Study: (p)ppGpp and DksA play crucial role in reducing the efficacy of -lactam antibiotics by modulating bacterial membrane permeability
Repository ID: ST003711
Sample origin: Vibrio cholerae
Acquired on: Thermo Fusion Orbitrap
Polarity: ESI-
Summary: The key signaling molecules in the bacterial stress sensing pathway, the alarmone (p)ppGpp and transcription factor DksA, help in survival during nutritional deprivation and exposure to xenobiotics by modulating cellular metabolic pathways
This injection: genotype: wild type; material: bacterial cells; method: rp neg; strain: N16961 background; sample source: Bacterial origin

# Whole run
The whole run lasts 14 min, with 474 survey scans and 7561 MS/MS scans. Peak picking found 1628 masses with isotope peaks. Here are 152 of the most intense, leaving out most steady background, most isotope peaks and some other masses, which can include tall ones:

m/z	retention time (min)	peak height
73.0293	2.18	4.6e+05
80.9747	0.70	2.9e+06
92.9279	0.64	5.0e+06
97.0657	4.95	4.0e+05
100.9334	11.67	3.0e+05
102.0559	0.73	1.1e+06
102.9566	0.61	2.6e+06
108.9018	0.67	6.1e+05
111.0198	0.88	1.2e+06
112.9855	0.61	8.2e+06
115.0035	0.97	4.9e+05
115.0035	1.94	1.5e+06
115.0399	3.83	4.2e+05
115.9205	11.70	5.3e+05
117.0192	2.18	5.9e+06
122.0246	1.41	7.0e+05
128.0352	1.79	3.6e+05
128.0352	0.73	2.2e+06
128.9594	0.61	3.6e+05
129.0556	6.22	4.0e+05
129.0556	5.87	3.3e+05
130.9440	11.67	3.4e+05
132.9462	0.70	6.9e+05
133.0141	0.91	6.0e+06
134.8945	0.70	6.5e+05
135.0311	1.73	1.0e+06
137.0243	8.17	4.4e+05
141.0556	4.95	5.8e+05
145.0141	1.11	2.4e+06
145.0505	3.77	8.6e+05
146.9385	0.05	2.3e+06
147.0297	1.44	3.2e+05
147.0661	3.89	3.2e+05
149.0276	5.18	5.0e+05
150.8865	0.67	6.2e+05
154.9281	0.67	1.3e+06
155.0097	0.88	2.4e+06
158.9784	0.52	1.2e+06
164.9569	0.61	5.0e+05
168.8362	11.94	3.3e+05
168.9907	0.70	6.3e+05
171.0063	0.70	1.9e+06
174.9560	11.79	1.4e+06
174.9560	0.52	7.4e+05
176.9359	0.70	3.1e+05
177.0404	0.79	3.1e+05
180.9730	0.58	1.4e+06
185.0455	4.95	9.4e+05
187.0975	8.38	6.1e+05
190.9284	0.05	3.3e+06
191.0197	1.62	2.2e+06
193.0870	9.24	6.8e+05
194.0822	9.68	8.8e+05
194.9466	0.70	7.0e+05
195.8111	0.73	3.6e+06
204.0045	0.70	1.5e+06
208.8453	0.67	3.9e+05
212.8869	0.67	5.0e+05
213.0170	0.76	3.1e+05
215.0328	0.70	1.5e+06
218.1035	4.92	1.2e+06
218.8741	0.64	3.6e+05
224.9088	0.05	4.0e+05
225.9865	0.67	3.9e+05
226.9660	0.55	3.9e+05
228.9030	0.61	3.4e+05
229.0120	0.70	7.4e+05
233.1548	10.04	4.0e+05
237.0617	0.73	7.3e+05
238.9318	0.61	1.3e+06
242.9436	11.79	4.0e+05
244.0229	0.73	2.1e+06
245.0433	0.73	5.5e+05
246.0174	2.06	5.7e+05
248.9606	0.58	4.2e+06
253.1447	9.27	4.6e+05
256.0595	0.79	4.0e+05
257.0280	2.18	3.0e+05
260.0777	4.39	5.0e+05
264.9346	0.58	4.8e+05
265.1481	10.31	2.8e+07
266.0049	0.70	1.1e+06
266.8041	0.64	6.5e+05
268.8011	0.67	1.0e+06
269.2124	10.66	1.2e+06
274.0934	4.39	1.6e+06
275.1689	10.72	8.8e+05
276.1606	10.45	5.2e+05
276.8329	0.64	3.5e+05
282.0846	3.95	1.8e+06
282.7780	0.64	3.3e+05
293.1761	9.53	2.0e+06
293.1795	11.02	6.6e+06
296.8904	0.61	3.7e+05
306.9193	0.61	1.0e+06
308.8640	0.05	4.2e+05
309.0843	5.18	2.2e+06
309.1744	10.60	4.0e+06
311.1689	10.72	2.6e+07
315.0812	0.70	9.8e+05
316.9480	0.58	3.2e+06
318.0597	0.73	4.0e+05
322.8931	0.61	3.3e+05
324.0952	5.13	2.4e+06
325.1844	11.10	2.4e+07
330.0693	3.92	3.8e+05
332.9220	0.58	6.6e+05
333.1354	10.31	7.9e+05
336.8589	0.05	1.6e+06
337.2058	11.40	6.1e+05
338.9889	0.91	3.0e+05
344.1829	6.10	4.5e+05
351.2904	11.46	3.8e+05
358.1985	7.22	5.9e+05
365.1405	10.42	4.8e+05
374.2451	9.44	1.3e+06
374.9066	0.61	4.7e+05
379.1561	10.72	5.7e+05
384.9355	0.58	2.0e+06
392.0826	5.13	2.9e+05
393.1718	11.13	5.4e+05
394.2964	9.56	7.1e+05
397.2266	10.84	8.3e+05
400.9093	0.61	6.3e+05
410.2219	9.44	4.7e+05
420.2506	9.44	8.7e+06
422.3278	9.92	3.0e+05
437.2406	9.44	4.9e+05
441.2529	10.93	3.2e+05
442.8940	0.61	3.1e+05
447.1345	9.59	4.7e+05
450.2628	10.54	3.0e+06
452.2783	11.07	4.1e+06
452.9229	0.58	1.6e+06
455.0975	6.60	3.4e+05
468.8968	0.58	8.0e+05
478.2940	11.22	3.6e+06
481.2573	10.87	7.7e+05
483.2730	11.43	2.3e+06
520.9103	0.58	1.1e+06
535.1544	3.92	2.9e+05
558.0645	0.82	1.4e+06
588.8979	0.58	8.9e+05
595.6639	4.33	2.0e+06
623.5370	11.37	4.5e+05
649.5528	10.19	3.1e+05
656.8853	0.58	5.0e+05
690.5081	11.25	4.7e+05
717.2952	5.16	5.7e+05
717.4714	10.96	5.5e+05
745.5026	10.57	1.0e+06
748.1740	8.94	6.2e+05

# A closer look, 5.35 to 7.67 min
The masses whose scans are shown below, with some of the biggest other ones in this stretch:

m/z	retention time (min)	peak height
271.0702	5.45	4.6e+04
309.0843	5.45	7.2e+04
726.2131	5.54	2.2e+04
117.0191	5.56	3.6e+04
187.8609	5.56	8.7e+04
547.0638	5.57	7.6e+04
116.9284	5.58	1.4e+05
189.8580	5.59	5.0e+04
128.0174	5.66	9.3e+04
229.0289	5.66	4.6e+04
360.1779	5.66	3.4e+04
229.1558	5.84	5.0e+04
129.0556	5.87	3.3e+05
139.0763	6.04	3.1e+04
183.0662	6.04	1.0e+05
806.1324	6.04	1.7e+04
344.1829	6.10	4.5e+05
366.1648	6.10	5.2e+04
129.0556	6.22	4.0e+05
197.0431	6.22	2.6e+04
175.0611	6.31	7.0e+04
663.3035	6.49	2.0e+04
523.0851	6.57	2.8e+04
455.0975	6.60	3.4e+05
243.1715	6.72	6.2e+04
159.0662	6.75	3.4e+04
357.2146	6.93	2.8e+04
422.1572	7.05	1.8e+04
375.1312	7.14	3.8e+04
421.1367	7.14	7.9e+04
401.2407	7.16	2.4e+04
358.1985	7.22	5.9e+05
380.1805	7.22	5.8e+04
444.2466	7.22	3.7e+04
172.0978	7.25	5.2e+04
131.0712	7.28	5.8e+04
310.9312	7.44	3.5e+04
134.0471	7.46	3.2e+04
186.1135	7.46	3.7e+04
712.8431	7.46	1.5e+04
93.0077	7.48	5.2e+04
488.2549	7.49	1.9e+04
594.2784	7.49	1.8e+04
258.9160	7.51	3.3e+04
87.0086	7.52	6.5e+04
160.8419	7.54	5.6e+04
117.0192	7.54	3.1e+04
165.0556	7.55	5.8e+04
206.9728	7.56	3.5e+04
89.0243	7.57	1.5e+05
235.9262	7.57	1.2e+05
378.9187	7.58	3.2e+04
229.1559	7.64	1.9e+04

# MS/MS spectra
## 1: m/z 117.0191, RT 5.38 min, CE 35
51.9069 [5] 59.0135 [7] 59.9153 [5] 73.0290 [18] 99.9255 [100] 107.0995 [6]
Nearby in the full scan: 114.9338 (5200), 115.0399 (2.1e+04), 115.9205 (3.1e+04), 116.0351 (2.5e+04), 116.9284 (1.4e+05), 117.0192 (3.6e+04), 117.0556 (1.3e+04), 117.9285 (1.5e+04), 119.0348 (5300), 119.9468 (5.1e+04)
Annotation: Ion formula C4H5O4-; adduct and structure open. The spectrum may be mixed.

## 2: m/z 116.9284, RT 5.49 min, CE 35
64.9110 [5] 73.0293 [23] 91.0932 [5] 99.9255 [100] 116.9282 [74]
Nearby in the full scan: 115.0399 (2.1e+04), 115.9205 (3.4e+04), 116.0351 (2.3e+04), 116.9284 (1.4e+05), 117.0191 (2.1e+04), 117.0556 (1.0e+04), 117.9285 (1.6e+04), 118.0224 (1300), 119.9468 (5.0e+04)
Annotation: Likely inorganic or metal-containing ion. This scan alone may not settle the call. Estimated probability 0.78.

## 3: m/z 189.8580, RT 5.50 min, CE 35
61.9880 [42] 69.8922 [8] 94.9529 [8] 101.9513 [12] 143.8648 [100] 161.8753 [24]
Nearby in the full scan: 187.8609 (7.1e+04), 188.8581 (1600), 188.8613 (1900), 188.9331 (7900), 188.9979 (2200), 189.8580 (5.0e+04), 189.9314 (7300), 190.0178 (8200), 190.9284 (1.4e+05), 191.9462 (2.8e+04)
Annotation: Likely inorganic or metal-containing ion. This scan alone may not settle the call. Estimated probability 0.78.

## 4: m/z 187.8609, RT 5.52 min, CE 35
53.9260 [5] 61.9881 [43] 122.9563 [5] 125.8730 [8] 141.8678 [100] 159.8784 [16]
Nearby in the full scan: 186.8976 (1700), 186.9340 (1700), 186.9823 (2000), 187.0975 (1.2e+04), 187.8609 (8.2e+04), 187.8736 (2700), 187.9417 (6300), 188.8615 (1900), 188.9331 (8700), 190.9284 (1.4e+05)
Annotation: Likely inorganic or metal-containing ion. This scan alone may not settle the call. Estimated probability 0.78.

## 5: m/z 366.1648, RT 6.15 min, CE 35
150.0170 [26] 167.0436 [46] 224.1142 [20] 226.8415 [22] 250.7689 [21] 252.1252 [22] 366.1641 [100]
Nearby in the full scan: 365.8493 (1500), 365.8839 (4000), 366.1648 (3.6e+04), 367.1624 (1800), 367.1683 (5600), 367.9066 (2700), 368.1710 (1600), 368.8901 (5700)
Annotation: Ion C15H25N3NaO6-, likely [M+Na-2H]- of C15H27N3O6; structure open. This ion alone may not settle the call. Estimated probability 0.93.
Peak formulas, by exact mass:
  150.0170: C5H5NNaO3-
  167.0436: C5H8N2NaO3-
  224.1142: C8H18NO6-
  366.1641: C15H25N3NaO6- precursor

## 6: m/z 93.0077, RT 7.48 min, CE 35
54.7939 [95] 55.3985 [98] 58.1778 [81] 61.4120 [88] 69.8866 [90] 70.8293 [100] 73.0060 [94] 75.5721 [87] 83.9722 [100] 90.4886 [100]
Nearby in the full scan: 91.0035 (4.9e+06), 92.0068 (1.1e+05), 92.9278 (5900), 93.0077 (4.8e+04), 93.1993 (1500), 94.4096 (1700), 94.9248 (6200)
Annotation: Likely inorganic or metal-containing ion. This scan alone may not settle the call. Estimated probability 0.78.

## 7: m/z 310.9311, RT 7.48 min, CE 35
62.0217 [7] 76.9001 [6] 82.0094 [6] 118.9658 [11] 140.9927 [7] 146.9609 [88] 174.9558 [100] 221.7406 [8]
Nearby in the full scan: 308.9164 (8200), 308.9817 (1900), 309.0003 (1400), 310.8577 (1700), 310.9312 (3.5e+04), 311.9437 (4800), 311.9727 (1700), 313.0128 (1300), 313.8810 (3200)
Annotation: Likely inorganic or metal-containing ion. Estimated probability 0.80.

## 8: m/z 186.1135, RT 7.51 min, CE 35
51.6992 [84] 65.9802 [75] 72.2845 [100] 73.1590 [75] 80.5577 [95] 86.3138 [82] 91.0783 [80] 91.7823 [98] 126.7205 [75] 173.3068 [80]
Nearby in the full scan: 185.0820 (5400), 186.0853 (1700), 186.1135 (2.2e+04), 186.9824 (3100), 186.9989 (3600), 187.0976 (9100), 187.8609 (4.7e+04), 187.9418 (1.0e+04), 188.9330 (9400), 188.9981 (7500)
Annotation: Best ion formula, uncertain: C9H16NO3-. This scan alone may not settle the call. Some main peaks are unassigned, so the spectrum may be mixed.

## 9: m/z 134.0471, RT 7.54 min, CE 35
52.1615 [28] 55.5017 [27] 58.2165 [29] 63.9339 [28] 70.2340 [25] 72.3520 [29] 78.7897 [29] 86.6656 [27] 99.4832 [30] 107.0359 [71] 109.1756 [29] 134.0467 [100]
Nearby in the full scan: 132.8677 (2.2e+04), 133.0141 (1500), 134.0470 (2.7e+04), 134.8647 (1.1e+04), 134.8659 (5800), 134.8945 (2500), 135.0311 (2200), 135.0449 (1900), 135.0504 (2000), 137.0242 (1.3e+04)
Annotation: Ion formula C5H4N5-; adduct and structure open. This scan alone may not settle the call. Some main peaks are unassigned, so the spectrum may be mixed.

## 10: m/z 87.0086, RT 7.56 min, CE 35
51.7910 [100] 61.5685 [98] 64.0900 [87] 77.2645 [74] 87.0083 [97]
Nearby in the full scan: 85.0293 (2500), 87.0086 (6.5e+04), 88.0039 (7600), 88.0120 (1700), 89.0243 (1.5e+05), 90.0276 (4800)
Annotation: Ion formula C3H3O3-; adduct and structure open. Possibly formed in the source. Some main peaks are unassigned, so the spectrum may be mixed.

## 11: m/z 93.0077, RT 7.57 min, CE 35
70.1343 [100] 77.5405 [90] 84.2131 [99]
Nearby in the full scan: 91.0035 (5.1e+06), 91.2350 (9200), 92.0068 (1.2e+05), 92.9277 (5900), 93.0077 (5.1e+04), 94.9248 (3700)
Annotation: Likely inorganic or metal-containing ion. This scan alone may not settle the call. Estimated probability 0.78.

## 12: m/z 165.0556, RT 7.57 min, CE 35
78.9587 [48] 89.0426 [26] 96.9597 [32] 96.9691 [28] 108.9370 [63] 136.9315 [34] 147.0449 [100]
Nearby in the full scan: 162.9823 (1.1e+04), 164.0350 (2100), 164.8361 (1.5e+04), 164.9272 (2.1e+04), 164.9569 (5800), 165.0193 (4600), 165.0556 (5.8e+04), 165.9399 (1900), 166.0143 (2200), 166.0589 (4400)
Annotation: Ion formula C9H9O3-; adduct and structure open. Some main peaks are unassigned, so the spectrum may be mixed.

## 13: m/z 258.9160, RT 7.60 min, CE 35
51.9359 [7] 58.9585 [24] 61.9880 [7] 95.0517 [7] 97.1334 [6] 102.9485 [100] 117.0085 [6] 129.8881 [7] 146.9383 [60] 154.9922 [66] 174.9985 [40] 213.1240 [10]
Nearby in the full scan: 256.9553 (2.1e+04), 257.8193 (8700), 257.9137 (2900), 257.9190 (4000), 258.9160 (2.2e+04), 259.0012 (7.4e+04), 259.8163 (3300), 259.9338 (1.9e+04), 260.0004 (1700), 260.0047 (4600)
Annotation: Likely inorganic or metal-containing ion. Estimated probability 0.80. The spectrum may be mixed.

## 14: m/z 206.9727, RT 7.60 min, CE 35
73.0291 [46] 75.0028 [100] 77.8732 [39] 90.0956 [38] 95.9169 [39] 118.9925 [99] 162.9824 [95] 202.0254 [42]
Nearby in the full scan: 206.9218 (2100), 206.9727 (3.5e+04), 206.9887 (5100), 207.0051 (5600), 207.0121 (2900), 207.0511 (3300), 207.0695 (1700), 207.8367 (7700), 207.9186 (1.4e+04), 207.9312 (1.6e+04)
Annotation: Likely inorganic or metal-containing ion. This scan alone may not settle the call. Estimated probability 0.78.

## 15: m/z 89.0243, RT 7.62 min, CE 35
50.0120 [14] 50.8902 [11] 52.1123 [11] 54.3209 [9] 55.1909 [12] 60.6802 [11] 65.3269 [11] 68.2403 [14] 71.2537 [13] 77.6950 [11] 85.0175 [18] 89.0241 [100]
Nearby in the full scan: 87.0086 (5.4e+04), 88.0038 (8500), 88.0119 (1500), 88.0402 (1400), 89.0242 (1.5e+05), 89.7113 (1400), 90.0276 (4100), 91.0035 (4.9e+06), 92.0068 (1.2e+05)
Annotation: Best ion formula, uncertain: C3H5O3-. Possibly formed in the source. Some main peaks are unassigned, so the spectrum may be mixed.

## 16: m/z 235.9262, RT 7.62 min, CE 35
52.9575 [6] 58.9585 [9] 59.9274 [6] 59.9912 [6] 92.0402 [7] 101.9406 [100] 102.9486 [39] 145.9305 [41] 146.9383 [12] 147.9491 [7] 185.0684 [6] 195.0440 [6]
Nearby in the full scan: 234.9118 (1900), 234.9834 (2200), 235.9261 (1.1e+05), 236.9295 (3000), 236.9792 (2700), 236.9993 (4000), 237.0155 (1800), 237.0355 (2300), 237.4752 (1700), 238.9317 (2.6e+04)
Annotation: Likely inorganic or metal-containing ion. Estimated probability 0.80.

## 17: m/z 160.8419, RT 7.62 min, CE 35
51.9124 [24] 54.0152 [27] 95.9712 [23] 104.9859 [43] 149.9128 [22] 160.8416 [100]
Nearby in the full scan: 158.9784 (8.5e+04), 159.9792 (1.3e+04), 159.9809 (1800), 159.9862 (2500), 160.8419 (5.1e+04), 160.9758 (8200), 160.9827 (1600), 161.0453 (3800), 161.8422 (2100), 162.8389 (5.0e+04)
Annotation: Likely inorganic or metal-containing ion. This scan alone may not settle the call. Estimated probability 0.78.

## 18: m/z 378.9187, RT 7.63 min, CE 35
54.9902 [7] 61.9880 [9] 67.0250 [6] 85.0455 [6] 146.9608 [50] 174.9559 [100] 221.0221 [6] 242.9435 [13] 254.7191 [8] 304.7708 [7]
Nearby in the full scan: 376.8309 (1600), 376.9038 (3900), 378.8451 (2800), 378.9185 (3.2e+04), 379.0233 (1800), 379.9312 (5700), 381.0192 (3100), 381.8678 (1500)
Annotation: Likely inorganic or metal-containing ion. Estimated probability 0.80.

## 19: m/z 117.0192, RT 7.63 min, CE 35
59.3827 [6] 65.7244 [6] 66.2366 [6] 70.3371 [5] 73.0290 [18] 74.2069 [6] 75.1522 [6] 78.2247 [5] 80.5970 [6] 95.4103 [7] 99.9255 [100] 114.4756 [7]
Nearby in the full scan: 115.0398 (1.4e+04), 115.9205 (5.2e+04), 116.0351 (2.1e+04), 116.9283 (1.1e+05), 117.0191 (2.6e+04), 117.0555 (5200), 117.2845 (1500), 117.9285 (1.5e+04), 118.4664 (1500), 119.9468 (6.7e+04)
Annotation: Ion formula C4H5O4-; adduct and structure open. Some main peaks are unassigned, so the spectrum may be mixed. The spectrum may be mixed.

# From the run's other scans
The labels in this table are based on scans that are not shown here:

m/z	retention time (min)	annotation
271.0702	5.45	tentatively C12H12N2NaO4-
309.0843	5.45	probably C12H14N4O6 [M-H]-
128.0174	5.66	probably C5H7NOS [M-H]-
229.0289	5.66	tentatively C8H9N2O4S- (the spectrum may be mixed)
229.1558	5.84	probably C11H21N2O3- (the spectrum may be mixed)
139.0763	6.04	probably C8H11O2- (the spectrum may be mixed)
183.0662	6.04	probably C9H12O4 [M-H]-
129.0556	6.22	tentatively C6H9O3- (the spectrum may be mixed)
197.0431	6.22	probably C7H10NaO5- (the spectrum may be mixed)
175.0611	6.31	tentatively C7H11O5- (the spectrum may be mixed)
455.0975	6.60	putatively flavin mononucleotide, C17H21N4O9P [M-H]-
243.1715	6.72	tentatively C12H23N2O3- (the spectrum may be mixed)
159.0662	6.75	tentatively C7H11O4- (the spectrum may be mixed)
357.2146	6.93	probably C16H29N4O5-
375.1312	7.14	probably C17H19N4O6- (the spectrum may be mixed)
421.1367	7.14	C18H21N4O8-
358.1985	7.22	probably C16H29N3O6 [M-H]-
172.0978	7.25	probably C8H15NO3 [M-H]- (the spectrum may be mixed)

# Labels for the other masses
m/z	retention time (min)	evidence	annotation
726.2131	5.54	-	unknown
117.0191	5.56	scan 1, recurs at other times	probably C4H5O4- (the spectrum may be mixed) (perhaps background, or a peak's tail)
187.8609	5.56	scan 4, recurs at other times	probably an inorganic or metal-containing ion (perhaps background, or a peak's tail)
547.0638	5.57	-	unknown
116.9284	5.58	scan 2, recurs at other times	probably an inorganic or metal-containing ion (perhaps background, or a peak's tail)
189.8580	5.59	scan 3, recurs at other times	probably an inorganic or metal-containing ion (perhaps background, or a peak's tail)
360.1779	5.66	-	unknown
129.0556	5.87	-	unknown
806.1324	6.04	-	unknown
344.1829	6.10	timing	probably [M-H]- of the molecule that gives 366.1648 (C15H27N3O6)
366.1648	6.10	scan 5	probably C15H27N3O6 [M+Na-2H]-
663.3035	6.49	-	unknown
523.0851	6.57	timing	probably [M-H+HCOONa]- of the molecule that gives 455.0975 (putatively flavin mononucleotide)
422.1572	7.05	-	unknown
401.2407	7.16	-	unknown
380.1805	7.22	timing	probably [M+Na-2H]- of the molecule that gives 358.1985 (C16H29N3O6)
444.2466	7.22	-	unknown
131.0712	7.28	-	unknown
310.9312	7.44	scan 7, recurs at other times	probably an inorganic or metal-containing ion (perhaps background, or a peak's tail)
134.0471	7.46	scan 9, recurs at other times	probably C5H4N5- (the spectrum may be mixed) (perhaps background, or a peak's tail)
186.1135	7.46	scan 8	tentatively C9H16NO3- (the spectrum may be mixed)
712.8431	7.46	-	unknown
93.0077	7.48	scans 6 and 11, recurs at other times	probably an inorganic or metal-containing ion (perhaps background, or a peak's tail)
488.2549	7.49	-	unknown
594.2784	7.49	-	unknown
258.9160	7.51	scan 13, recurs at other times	probably an inorganic or metal-containing ion (perhaps background, or a peak's tail)
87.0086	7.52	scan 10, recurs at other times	probably C3H3O3- (the spectrum may be mixed) (perhaps background, or a peak's tail)
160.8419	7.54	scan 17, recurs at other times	probably an inorganic or metal-containing ion (perhaps background, or a peak's tail)
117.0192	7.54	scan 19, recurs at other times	probably C4H5O4- (the spectrum may be mixed) (perhaps background, or a peak's tail)
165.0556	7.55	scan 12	probably C9H9O3- (the spectrum may be mixed)
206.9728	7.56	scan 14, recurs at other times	probably an inorganic or metal-containing ion (perhaps background, or a peak's tail)
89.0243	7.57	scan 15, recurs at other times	tentatively C3H5O3- (the spectrum may be mixed) (perhaps background, or a peak's tail)
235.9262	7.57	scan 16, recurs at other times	probably an inorganic or metal-containing ion (perhaps background, or a peak's tail)
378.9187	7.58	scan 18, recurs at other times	probably an inorganic or metal-containing ion (perhaps background, or a peak's tail)
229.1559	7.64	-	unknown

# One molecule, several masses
- At 6.10 min, 2 masses probably come from one molecule, C15H27N3O6: 366.1648 [M+Na-2H]- and 344.1829 [M-H]-.
- At 6.60 min, 2 masses probably come from one molecule, putatively flavin mononucleotide (C17H21N4O9P): 455.0975 [M-H]- and 523.0851 [M-H+HCOONa]-.
- At 7.22 min, 2 masses probably come from one molecule, C16H29N3O6: 358.1985 [M-H]- and 380.1805 [M+Na-2H]-.